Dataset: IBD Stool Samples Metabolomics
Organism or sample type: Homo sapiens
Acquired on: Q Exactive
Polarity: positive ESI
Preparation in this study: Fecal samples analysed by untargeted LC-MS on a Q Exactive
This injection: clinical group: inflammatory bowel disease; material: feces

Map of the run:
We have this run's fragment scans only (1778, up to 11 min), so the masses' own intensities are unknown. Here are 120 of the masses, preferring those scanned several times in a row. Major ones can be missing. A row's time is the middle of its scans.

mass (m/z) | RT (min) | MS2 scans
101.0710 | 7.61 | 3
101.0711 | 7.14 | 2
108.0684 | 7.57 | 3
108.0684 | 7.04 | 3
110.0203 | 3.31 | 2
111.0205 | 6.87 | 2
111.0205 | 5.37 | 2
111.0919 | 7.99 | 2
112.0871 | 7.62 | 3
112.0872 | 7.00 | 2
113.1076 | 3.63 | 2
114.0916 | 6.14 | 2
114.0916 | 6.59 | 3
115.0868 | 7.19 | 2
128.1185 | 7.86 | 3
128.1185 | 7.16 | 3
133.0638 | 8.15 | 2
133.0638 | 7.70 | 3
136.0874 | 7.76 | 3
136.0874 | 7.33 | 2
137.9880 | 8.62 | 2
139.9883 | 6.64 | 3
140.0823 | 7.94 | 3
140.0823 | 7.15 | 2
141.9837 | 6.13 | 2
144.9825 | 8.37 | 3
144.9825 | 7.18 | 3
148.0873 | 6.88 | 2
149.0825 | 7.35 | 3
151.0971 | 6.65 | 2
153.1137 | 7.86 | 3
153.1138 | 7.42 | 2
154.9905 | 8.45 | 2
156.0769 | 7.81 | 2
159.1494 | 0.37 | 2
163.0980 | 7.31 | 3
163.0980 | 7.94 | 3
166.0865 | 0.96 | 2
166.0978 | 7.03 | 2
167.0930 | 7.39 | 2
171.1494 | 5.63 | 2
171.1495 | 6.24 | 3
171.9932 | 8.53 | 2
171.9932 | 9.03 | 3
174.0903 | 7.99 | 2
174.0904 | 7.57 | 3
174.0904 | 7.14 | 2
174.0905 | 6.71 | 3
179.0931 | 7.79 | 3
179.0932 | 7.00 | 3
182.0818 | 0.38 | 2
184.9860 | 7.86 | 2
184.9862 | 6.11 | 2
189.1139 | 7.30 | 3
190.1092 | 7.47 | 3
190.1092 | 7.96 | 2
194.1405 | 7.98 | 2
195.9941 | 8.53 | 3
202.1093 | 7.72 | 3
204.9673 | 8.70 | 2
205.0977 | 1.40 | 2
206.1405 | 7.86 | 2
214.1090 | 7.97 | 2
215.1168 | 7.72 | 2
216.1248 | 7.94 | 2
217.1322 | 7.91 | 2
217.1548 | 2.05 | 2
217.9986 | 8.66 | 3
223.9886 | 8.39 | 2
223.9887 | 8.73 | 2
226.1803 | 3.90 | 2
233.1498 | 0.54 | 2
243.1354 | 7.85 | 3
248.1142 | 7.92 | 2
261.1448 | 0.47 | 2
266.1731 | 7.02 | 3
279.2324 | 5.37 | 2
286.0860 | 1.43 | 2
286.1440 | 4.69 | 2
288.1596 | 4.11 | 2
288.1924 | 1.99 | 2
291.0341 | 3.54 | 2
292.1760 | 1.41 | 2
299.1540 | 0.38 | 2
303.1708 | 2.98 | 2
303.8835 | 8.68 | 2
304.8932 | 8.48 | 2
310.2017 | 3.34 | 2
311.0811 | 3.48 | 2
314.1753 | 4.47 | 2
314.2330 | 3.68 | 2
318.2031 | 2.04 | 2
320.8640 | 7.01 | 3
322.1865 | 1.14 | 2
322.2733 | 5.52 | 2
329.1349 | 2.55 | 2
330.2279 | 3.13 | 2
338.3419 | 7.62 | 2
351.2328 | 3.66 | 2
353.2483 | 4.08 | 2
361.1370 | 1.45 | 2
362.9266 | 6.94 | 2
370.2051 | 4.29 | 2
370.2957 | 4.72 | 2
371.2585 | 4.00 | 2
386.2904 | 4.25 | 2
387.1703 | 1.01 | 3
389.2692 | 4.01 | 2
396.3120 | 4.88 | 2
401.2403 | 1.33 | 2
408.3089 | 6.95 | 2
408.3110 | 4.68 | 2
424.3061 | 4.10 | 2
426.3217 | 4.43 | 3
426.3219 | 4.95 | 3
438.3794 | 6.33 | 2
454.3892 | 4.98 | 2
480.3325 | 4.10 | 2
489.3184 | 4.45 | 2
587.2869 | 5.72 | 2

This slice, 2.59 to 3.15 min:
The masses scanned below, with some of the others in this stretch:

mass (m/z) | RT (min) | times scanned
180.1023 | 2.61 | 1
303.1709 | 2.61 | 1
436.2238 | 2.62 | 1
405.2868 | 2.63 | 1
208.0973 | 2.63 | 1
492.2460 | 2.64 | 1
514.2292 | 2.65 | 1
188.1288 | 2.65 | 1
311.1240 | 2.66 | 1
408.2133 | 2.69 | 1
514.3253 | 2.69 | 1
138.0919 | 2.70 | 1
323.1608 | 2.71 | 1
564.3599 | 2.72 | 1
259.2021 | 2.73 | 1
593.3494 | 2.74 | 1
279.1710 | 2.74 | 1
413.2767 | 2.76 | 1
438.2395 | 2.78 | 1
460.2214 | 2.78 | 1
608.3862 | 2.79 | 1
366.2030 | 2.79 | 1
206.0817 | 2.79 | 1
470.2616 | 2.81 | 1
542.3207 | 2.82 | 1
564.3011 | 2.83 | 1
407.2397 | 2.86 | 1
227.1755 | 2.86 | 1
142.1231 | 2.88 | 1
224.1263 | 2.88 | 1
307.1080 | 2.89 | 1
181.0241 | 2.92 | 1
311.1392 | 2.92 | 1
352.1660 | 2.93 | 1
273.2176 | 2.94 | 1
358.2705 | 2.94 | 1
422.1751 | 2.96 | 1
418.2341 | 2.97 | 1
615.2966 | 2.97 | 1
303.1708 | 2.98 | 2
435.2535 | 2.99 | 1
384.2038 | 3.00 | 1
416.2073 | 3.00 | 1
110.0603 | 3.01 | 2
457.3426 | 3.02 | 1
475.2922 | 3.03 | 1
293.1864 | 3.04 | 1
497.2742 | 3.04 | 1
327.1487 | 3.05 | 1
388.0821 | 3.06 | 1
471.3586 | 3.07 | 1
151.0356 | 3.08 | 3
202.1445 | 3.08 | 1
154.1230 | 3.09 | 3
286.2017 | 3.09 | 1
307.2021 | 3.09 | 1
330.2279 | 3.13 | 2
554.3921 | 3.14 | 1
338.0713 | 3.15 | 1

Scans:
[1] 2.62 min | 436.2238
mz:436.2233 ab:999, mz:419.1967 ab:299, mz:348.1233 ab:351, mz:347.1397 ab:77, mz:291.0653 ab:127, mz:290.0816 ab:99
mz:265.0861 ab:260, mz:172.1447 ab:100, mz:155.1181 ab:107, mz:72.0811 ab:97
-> Likely formula C25H29N3O4 ([M+H]+, ion C25H30N3O4+).
Peak formulas, by exact mass: 72.0811 C4H10N+; 155.1181 C8H15N2O+; 172.1447 C8H18N3O+; 265.0861 C17H13O3+; 290.0816 C18H12NO3+; 291.0653 C18H11O4+; 347.1397 C21H19N2O3+ (C4H11NO lost); 348.1233 C21H18NO4+ (C4H12N2 lost); 419.1967 C25H27N2O4+ (NH3 lost); 436.2233 C25H30N3O4+ (precursor)
Ranked candidates for C25H29N3O4 [M+H]+: Cadabicine, O=C1C=Cc2ccc(O)c(c2)Oc2ccc(cc2)C=CC(=O)NCCCNCCCCN1, p=0.19; O=C1C=Cc2ccc(cc2)Oc2cc(ccc2O)C=CC(=O)NCCCNCCCCN1 (in silico), p=0.06; other, p=0.75

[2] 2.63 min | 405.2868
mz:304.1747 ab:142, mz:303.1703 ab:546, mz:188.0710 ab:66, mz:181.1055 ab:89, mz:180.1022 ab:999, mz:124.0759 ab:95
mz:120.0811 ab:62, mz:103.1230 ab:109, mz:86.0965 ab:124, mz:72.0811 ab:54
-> Formula candidates: C22H37N4O3+, score 0.66. Top candidate: [M+H]+ of C22H36N4O3. Assuming C22H37N4O3+: fragment formulas: 303.1703 C17H23N2O3+, 188.0710 C11H10NO2+, 180.1022 C10H14NO2+, 124.0759 C7H10NO+, 120.0811 C8H10N+, 103.1230 C5H15N2+, 86.0965 C5H12N+, 72.0811 C4H10N+. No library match.

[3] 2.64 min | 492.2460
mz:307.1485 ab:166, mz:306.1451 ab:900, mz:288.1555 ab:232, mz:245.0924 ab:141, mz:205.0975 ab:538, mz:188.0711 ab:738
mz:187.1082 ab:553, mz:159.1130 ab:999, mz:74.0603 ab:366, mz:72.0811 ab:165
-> Likely formula C23H33N5O7 ([M+H]+, ion C23H34N5O7+).
Peak formulas, by exact mass: 72.0811 C4H10N+; 74.0603 C3H8NO+; 159.1130 C7H15N2O2+; 187.1082 C8H15N2O3+; 188.0711 C11H10NO2+; 205.0975 C11H13N2O2+; 245.0924 C13H13N2O3+; 288.1555 C12H22N3O5+; 306.1451 C15H20N3O4+
Ranked candidates for C23H33N5O7 [M+H]+: CC(C)C(NC(=O)C(N)CO)C(=O)NC(C(=O)NC(Cc1c[nH]c2ccccc12)C(=O)O)C(C)O (in silico), p=0.21; other, p=0.79

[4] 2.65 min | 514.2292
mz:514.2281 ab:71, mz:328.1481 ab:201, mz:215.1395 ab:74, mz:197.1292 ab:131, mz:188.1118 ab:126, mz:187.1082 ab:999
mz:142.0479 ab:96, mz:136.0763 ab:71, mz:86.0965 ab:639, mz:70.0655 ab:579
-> Comes out with scan 3, and together they fit one molecule, C23H33N5O7, as [M+H]+ there and [M+Na]+ here. That would make the ion C23H33N5NaO7+.
Peak formulas, by exact mass: 70.0655 C4H8N+; 86.0965 C5H12N+; 136.0763 C8H10NO+; 142.0479 C4H9NNaO3+; 187.1082 C8H15N2O3+; 197.1292 C10H17N2O2+; 215.1395 C10H19N2O3+; 328.1481 C12H23N3NaO6+; 514.2281 C23H33N5NaO7+ (precursor)

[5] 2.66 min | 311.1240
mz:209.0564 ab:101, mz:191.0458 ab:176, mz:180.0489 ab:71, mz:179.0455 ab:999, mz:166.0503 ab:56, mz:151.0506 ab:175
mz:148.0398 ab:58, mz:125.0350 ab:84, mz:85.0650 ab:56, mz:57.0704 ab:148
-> Ion formula C14H19N2O6+; adduct and structure open.
Peak formulas, by exact mass: 57.0704 C4H9+; 85.0650 C5H9O+; 125.0350 C5H5N2O2+; 148.0398 C8H6NO2+; 151.0506 C7H7N2O2+; 166.0503 C8H8NO3+; 179.0455 C8H7N2O3+; 191.0458 C9H7N2O3+; 209.0564 C9H9N2O4+

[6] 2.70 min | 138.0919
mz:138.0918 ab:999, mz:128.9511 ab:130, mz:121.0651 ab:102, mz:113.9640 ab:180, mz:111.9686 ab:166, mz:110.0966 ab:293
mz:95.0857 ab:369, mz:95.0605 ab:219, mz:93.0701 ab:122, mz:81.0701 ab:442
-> Ion formula C8H12NO+; adduct and structure open.
Peak formulas, by exact mass: 81.0701 C6H9+ (C2H3NO lost); 93.0701 C7H9+ (CH3NO lost); 95.0857 C7H11+ (HNCO lost); 110.0966 C7H12N+ (CO lost); 121.0651 C8H9O+ (NH3 lost); 138.0918 C8H12NO+ (precursor)

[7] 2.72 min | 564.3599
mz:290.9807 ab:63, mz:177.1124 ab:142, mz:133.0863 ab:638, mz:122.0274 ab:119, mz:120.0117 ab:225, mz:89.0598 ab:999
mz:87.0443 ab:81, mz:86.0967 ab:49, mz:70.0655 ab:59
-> Ion formula C24H54NO13+; adduct and structure open. Likely class: Organooxygen compounds.
Peak formulas, by exact mass: 87.0443 C4H7O2+; 89.0598 C4H9O2+; 133.0863 C6H13O3+; 177.1124 C8H17O4+

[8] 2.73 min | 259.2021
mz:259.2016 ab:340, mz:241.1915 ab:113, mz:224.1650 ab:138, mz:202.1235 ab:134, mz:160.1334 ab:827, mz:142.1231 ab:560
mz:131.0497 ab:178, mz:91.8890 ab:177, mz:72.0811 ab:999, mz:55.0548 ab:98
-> Likely formula C13H26N2O3 ([M+H]+, ion C13H27N2O3+).
Peak formulas, by exact mass: 55.0548 C4H7+; 72.0811 C4H10N+; 131.0497 C9H7O+; 142.1231 C8H16NO+; 160.1334 C8H18NO2+ (C5H9NO lost); 224.1650 C13H22NO2+ (H2O + NH3 lost); 241.1915 C13H25N2O2+ (H2O lost); 259.2016 C13H27N2O3+ (precursor)

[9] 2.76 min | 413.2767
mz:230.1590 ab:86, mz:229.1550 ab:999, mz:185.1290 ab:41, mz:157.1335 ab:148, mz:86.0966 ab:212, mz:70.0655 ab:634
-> Likely formula C20H36N4O5 ([M+H]+, ion C20H37N4O5+).
Peak formulas, by exact mass: 70.0655 C4H8N+; 86.0966 C5H12N+; 157.1335 C8H17N2O+; 185.1290 C9H17N2O2+; 229.1550 C11H21N2O3+

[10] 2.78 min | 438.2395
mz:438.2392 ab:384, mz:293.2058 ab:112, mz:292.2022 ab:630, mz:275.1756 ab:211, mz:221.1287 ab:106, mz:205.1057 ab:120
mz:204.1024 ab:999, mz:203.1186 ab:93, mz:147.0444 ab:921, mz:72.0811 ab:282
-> Level 2: Dicoumaroyl Spermidine | C25H31N3O4 | [M+H]+ | O=C(C=Cc1ccc(O)cc1)NCCCCNCCCNC(=O)C=Cc1ccc(O)cc1.
Peak formulas, by exact mass: 72.0811 C4H10N+; 147.0444 C9H7O2+ coumaroyl acylium; 203.1186 C12H15N2O+; 204.1024 C12H14NO2+; 221.1287 C12H17N2O2+; 275.1756 C16H23N2O2+; 292.2022 C16H26N3O2+; 438.2392 C25H32N3O4+ (precursor)

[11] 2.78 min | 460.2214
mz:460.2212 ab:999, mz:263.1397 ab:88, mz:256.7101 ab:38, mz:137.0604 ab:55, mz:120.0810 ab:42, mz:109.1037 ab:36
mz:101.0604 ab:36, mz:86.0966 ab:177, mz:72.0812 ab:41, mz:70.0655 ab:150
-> Comes out with scan 10, and together they fit one molecule, C25H31N3O4, as [M+H]+ there and [M+Na]+ here. [M+Na]+ of C25H31N3O4; a weak lead is Dicoumaroyl Spermidine, O=C(C=Cc1ccc(O)cc1)NCCCCNCCCNC(=O)C=Cc1ccc(O)cc1 or something close to it. This ion alone may not settle the call.
Peak formulas, by exact mass: 70.0655 C4H8N+; 72.0812 C4H10N+; 86.0966 C5H12N+; 101.0604 C5H9O2+; 120.0810 C8H10N+; 137.0604 C8H9O2+; 263.1397 C14H19N2O3+; 460.2212 C25H31N3NaO4+ (precursor)

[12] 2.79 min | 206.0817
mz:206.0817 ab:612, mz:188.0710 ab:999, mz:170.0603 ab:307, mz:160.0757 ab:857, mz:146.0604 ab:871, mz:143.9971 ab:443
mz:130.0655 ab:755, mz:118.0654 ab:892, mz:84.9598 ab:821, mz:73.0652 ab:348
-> Formula C11H11NO3, ion [M+H]+. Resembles Indolelactic acid (O=C(O)C(O)Cc1c[nH]c2ccccc12) but not peak for peak; possibly an isomer.
Peak formulas, by exact mass: 118.0654 C8H8N+ (C3H4O3 lost); 130.0655 C9H8N+ (C2H4O3 lost); 146.0604 C9H8NO+ (C2H4O2 lost); 160.0757 C10H10NO+ (CH2O2 lost); 170.0603 C11H8NO+ (2 H2O lost); 188.0710 C11H10NO2+ (H2O lost); 206.0817 C11H12NO3+ (precursor)

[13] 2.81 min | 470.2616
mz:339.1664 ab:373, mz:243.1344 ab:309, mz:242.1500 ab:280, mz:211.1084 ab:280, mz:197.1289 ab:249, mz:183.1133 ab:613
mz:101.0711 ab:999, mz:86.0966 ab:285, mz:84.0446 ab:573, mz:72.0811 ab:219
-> Likely formula C21H35N5O7 ([M+H]+, ion C21H36N5O7+). Likely class: Polypeptides.
Peak formulas, by exact mass: 72.0811 C4H10N+; 84.0446 C4H6NO+; 86.0966 C5H12N+; 101.0711 C4H9N2O+; 183.1133 C9H15N2O2+; 197.1289 C10H17N2O2+; 211.1084 C10H15N2O3+; 242.1500 C11H20N3O3+; 243.1344 C11H19N2O4+; 339.1664 C15H23N4O5+

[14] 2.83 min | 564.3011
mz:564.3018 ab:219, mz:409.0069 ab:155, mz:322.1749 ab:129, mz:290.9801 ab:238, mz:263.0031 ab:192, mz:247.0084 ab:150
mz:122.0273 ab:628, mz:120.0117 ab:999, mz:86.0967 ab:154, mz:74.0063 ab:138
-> Tentative composition C27H42N5O8+. A better scan would help confirm this. Much of the strong signal is not assigned to this ion.

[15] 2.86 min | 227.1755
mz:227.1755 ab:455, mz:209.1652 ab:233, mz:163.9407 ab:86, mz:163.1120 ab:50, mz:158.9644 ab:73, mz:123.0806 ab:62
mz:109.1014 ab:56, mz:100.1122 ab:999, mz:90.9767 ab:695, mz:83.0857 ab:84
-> Likely formula C12H22N2O2 ([M+H]+, ion C12H23N2O2+). A better scan would help confirm this.
Peak formulas, by exact mass: 83.0857 C6H11+; 100.1122 C6H14N+; 109.1014 C8H13+; 123.0806 C8H11O+; 163.1120 C11H15O+; 209.1652 C12H21N2O+ (H2O lost); 227.1755 C12H23N2O2+ (precursor)

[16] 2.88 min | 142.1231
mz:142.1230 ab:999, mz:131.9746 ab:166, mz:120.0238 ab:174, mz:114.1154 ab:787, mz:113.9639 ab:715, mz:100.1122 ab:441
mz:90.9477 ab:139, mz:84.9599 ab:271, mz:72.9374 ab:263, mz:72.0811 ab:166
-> Tentative composition C8H16NO+. This spectrum alone may not be enough to confirm it. Much of the strong signal is not assigned to this ion.

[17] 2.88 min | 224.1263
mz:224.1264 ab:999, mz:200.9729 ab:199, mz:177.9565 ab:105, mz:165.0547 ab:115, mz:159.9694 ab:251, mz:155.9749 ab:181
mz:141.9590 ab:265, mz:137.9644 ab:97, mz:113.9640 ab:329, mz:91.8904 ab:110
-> Reads as inorganic or metal-containing ion.

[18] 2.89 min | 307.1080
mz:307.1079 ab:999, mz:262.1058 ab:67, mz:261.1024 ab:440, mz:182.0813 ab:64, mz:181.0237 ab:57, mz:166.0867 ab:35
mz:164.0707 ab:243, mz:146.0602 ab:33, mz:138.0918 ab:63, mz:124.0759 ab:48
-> Likely formula C18H14N2O3 ([M+H]+, ion C18H15N2O3+).
Peak formulas, by exact mass: 146.0602 C9H8NO+; 164.0707 C9H10NO2+; 261.1024 C17H13N2O+ (CH2O2 lost); 307.1079 C18H15N2O3+ (precursor)

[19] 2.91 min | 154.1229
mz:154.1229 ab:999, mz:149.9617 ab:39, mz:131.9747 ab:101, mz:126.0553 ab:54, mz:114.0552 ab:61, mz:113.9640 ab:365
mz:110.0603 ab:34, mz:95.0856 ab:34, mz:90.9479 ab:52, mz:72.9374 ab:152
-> Tentative composition C9H16NO+. A better scan would help confirm this.

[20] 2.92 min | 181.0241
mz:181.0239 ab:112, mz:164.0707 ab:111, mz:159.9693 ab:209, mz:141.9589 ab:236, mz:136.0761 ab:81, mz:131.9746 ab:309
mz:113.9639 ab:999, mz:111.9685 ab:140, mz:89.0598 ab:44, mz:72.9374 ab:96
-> Reads as inorganic or metal-containing ion.

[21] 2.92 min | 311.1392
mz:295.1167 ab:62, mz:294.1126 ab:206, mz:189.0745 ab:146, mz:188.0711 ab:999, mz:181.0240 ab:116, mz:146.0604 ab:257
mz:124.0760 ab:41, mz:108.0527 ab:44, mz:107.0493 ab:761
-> [M+H]+ of C18H18N2O3; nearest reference O=C(O)C(Cc1c[nH]c2ccccc12)NCc1ccccc1O, or a close isomer.
Peak formulas, by exact mass: 107.0493 C7H7O+; 146.0604 C9H8NO+; 188.0711 C11H10NO2+; 294.1126 C18H16NO3+ (NH3 lost)

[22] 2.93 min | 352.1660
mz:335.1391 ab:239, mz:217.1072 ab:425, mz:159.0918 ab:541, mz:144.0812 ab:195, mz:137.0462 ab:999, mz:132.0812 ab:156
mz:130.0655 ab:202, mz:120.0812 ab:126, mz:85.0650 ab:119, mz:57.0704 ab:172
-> Ion formula C20H22N3O3+; adduct and structure open.
Peak formulas, by exact mass: 57.0704 C4H9+; 85.0650 C5H9O+; 120.0812 C8H10N+; 130.0655 C9H8N+; 132.0812 C9H10N+; 144.0812 C10H10N+; 159.0918 C10H11N2+; 335.1391 C20H19N2O3+ (NH3 lost)

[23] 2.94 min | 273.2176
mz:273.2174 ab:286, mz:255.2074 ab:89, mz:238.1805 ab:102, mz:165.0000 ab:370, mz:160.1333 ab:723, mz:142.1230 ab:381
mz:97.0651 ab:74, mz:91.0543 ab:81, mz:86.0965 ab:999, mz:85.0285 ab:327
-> Likely formula C14H28N2O3 ([M+H]+, ion C14H29N2O3+).
Peak formulas, by exact mass: 85.0285 C4H5O2+; 86.0965 C5H12N+; 91.0543 C7H7+; 97.0651 C6H9O+; 142.1230 C8H16NO+; 160.1333 C8H18NO2+; 238.1805 C14H24NO2+ (H2O + NH3 lost); 255.2074 C14H27N2O2+ (H2O lost); 273.2174 C14H29N2O3+ (precursor)
Ranked candidates for C14H28N2O3 [M+H]+: CC(C)CC(N)C(=O)NC(C)CCCC(C)C(=O)O, p=0.06; CC(C)CC(CNC(=O)C(N)CC(C)C)CC(=O)O, p=0.05; 6-[(2-amino-4-methylpentanoyl)amino]-4-ethylhexanoic acid, CCC(CCNC(=O)C(N)CC(C)C)CCC(=O)O, p=0.04; other, p=0.85

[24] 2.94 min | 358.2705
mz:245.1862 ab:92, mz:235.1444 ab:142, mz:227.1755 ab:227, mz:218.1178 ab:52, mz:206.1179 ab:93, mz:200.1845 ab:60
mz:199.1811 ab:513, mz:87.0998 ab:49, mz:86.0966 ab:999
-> Likely formula C18H35N3O4 ([M+H]+, ion C18H36N3O4+).
Peak formulas, by exact mass: 86.0966 C5H12N+; 199.1811 C11H23N2O+; 227.1755 C12H23N2O2+; 245.1862 C12H25N2O3+
Ranked candidates for C18H35N3O4 [M+H]+: Leu-leu-leu, CC(C)CC(N)C(=O)NC(CC(C)C)C(=O)NC(CC(C)C)C(=O)O, p=0.15; Ile-Ile-Ile, CCC(C)C(N)C(=O)NC(C(=O)NC(C(=O)O)C(C)CC)C(C)CC, p=0.04; other, p=0.81

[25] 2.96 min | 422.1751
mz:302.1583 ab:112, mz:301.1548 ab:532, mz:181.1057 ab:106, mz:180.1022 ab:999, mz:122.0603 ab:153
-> Tentative composition C20H28N3O5S+.
Peak formulas, by exact mass: 122.0603 C7H8NO+; 180.1022 C10H14NO2+; 301.1548 C17H21N2O3+

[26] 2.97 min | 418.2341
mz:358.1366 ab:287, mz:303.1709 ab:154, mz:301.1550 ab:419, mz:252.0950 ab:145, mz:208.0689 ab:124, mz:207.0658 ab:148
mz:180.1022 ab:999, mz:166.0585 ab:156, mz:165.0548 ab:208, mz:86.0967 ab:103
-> Tentative composition C22H32N3O5+.
Peak formulas, by exact mass: 86.0967 C5H12N+; 165.0548 C9H9O3+; 180.1022 C10H14NO2+; 207.0658 C11H11O4+; 301.1550 C17H21N2O3+; 303.1709 C17H23N2O3+

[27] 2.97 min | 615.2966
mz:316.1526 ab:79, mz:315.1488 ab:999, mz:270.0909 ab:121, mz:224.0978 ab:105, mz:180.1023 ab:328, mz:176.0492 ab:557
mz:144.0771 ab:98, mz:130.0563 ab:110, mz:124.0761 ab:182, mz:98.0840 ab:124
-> Low-mass fragments fit 144.0771 C5H10N3O2+, 124.0761 C7H10NO+. No confident formula. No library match.

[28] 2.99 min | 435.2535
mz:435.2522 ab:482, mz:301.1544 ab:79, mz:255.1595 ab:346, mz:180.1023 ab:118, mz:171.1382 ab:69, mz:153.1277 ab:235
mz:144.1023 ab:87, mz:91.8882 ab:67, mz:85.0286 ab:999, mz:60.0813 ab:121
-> Low-mass fragments fit 171.1382 C10H19O2+, 153.1277 C10H17O+, 144.1023 C7H14NO2+, 85.0286 C4H5O2+, 60.0813 C3H10N+. Possible markers: 85.0286 (the acylcarnitine marker). No confident formula. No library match.

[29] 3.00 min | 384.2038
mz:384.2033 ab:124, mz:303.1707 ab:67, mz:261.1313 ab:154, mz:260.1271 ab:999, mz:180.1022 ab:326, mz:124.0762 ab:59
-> Low-mass fragments fit 124.0762 C7H10NO+. Formula candidates: C20H34NO2S2+, score 0.31. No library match.

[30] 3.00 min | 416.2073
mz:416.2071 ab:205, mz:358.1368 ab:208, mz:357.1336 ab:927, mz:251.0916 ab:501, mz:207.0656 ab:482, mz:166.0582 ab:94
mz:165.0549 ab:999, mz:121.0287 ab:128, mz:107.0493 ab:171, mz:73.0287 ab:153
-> Tentative composition C23H30NO6+.
Peak formulas, by exact mass: 73.0287 C3H5O2+; 107.0493 C7H7O+; 121.0287 C7H5O2+; 165.0549 C9H9O3+; 207.0656 C11H11O4+; 251.0916 C13H15O5+; 357.1336 C20H21O6+ (C3H9N lost); 416.2071 C23H30NO6+ (precursor)

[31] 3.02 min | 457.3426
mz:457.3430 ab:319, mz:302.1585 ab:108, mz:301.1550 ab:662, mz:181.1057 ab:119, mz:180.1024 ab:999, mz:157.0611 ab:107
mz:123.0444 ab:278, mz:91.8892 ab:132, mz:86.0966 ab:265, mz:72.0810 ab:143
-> Tentative composition C28H45N2O3+.
Peak formulas, by exact mass: 72.0810 C4H10N+; 86.0966 C5H12N+; 123.0444 C7H7O2+; 157.0611 C6H9N2O3+; 180.1024 C10H14NO2+; 301.1550 C17H21N2O3+; 457.3430 C28H45N2O3+ (precursor)

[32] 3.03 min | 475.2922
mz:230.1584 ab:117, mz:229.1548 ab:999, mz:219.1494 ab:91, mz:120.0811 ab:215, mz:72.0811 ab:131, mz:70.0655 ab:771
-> Ion formula C25H39N4O5+; adduct and structure open.
Peak formulas, by exact mass: 70.0655 C4H8N+; 72.0811 C4H10N+; 120.0811 C8H10N+; 219.1494 C13H19N2O+; 229.1548 C11H21N2O3+

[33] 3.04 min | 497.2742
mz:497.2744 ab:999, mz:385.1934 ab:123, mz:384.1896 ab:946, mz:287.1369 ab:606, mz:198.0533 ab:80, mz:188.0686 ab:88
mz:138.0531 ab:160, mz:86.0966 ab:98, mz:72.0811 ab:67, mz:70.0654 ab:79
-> Likely formula C25H38N4O5 ([M+Na]+, ion C25H38N4NaO5+). Likely class: Polypeptides.
Peak formulas, by exact mass: 70.0654 C4H8N+; 72.0811 C4H10N+; 86.0966 C5H12N+; 138.0531 C5H9NNaO2+; 188.0686 C9H11NNaO2+; 198.0533 C10H9NNaO2+; 287.1369 C14H20N2NaO3+; 384.1896 C19H27N3NaO4+; 497.2744 C25H38N4NaO5+ (precursor)
Ranked candidates for C25H38N4O5 [M+Na]+: CCC(C)C(NC(=O)C1CCCN1C(=O)C(Cc1ccccc1)NC(=O)C(N)C(C)C)C(=O)O (in silico), p=0.07; CC(C)CC(NC(=O)C1CCCN1C(=O)C(Cc1ccccc1)NC(=O)C(N)C(C)C)C(=O)O (in silico), p=0.06; other, p=0.87

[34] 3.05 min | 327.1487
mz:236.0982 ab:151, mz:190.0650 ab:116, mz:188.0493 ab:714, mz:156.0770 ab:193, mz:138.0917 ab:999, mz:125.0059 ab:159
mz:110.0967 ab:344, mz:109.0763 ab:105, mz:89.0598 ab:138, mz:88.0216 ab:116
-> Likely formula C14H22N4O3S ([M+H]+, ion C14H23N4O3S+).
Peak formulas, by exact mass: 88.0216 C3H6NS+; 109.0763 C6H9N2+; 110.0967 C7H12N+; 125.0059 C6H5OS+; 138.0917 C8H12NO+; 156.0770 C6H10N3O2+; 188.0493 C6H10N3O2S+; 190.0650 C6H12N3O2S+; 236.0982 C12H16N2OS+•

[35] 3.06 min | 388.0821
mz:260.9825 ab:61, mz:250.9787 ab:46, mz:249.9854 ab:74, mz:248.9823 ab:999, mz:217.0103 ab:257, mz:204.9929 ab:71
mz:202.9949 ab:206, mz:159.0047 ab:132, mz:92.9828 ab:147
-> Tentative composition C22H14NO6+. This ion alone may not settle the call.

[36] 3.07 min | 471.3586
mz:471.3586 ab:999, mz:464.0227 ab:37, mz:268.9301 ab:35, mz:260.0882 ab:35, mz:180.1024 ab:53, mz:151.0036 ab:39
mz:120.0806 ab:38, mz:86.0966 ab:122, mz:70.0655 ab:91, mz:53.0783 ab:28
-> Tentative composition C29H47N2O3+.
Peak formulas, by exact mass: 70.0655 C4H8N+; 86.0966 C5H12N+; 120.0806 C8H10N+; 180.1024 C10H14NO2+; 471.3586 C29H47N2O3+ (precursor)

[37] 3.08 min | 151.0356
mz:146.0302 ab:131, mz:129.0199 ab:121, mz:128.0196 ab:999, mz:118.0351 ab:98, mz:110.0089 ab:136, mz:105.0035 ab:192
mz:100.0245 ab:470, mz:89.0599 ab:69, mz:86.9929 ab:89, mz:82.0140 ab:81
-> Likely magnesium adduct ion: MgC5H7N2O2+.

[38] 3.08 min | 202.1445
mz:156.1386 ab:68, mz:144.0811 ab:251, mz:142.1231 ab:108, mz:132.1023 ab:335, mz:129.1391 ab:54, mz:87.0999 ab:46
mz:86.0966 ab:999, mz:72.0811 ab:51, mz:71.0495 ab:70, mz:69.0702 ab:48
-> Likely formula C10H19NO3 ([M+H]+, ion C10H20NO3+). Likely class: Carboxylic acids and derivatives.
Peak formulas, by exact mass: 69.0702 C5H9+; 71.0495 C4H7O+; 72.0811 C4H10N+; 86.0966 C5H12N+; 132.1023 C6H14NO2+ (C4H6O lost); 142.1231 C8H16NO+ (C2H4O2 lost); 156.1386 C9H18NO+ (CH2O2 lost)

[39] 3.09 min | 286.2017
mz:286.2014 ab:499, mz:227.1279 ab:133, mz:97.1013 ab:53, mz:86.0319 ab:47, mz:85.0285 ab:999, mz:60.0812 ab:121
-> Ion formula C15H28NO4+; adduct and structure open. Likely class: Fatty Acyls.
Peak formulas, by exact mass: 60.0812 C3H10N+; 85.0285 C4H5O2+; 97.1013 C7H13+; 227.1279 C12H19O4+ (C3H9N lost); 286.2014 C15H28NO4+ (precursor)

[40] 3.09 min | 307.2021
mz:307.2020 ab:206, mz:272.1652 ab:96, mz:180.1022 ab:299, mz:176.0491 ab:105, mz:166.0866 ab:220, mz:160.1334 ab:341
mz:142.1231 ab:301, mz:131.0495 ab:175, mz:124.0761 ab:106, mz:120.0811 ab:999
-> Likely formula C17H26N2O3 ([M+H]+, ion C17H27N2O3+).
Peak formulas, by exact mass: 120.0811 C8H10N+; 124.0761 C7H10NO+; 131.0495 C9H7O+; 142.1231 C8H16NO+; 160.1334 C8H18NO2+; 166.0866 C9H12NO2+; 180.1022 C10H14NO2+; 272.1652 C17H22NO2+ (H2O + NH3 lost); 307.2020 C17H27N2O3+ (precursor)

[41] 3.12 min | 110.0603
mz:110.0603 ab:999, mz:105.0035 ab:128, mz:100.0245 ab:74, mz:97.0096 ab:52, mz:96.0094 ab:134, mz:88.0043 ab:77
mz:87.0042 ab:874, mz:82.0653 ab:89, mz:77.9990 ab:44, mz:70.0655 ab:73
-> Tentative composition C6H8NO+. May be an in-source fragment. Much of the strong signal is not assigned to this ion.

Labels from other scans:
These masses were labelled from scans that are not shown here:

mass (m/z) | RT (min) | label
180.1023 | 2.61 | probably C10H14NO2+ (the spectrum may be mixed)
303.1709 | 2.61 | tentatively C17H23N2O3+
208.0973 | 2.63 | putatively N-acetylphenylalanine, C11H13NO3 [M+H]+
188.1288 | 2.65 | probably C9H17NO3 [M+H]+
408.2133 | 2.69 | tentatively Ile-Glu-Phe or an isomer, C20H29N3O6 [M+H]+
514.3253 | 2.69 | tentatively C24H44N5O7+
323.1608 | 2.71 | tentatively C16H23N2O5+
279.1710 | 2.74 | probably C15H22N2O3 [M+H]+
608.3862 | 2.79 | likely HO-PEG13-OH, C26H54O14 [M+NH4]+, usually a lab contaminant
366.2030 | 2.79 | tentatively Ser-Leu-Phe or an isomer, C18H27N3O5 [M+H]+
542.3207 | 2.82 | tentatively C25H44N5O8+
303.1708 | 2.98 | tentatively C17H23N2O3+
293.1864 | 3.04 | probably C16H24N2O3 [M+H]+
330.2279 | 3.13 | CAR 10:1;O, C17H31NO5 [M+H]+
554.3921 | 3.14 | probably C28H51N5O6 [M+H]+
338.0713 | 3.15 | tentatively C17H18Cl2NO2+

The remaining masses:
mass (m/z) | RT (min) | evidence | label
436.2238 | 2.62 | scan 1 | probably C25H29N3O4 [M+H]+
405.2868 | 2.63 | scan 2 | unknown
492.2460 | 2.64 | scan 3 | probably C23H33N5O7 [M+H]+
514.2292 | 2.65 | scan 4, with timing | probably [M+Na]+ of the molecule that gives 492.2460 (C23H33N5O7)
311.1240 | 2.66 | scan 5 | C14H19N2O6+
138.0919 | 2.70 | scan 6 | C8H12NO+
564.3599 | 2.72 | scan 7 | C24H54NO13+
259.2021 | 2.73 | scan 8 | probably C13H26N2O3 [M+H]+
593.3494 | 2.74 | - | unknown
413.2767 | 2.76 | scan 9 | probably C20H36N4O5 [M+H]+
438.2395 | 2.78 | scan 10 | putatively Dicoumaroyl Spermidine, C25H31N3O4 [M+H]+
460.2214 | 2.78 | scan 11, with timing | probably [M+Na]+ of the molecule that gives 438.2395 (putatively Dicoumaroyl Spermidine)
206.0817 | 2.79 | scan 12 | tentatively Indolelactic acid or an isomer, C11H11NO3 [M+H]+
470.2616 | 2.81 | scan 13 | probably C21H35N5O7 [M+H]+
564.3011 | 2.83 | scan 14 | tentatively C27H42N5O8+ (the spectrum may be mixed)
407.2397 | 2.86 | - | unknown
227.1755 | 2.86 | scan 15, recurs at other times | probably C12H22N2O2 [M+H]+ (perhaps background, or a peak's tail)
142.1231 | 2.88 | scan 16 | tentatively C8H16NO+ (the spectrum may be mixed)
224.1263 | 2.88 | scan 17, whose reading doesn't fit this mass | unknown
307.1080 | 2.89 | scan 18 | probably C18H14N2O3 [M+H]+
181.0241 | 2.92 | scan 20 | probably an inorganic or metal-containing ion
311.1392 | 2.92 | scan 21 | tentatively O=C(O)C(Cc1c[nH]c2ccccc12)NCc1ccccc1O or an isomer, C18H18N2O3 [M+H]+
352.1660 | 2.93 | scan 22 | C20H22N3O3+
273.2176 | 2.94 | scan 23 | probably C14H28N2O3 [M+H]+
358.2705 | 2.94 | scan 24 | probably C18H35N3O4 [M+H]+
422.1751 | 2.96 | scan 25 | tentatively C20H28N3O5S+
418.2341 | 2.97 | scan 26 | tentatively C22H32N3O5+
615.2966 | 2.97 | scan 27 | unknown
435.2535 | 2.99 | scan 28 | unknown
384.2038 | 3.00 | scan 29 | unknown
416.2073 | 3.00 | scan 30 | tentatively C23H30NO6+
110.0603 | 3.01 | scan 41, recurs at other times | tentatively C6H8NO+ (the spectrum may be mixed) (perhaps background, or a peak's tail)
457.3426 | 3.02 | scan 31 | tentatively C28H45N2O3+
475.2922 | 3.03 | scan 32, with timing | probably [M+H]+ of the molecule that gives 497.2742 (C25H38N4O5)
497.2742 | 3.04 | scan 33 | probably C25H38N4O5 [M+Na]+
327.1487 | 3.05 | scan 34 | probably C14H22N4O3S [M+H]+
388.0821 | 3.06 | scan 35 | tentatively C22H14NO6+
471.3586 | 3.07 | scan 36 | tentatively C29H47N2O3+
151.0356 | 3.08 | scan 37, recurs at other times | probably a magnesium adduct ion (perhaps background, or a peak's tail)
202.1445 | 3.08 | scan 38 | probably C10H19NO3 [M+H]+
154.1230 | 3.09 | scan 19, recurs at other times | tentatively C9H16NO+ (perhaps background, or a peak's tail)
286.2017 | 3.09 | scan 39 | C15H28NO4+
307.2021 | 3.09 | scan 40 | probably C17H26N2O3 [M+H]+

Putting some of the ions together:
- At 2.64 min, 2 masses probably come from one molecule, C23H33N5O7: 492.2460 [M+H]+ and 514.2292 [M+Na]+.
- At 2.78 min, 2 masses probably come from one molecule, putatively Dicoumaroyl Spermidine (C25H31N3O4): 438.2395 [M+H]+ and 460.2214 [M+Na]+.
- At 3.04 min, 2 masses probably come from one molecule, C25H38N4O5: 497.2742 [M+Na]+ and 475.2922 [M+H]+.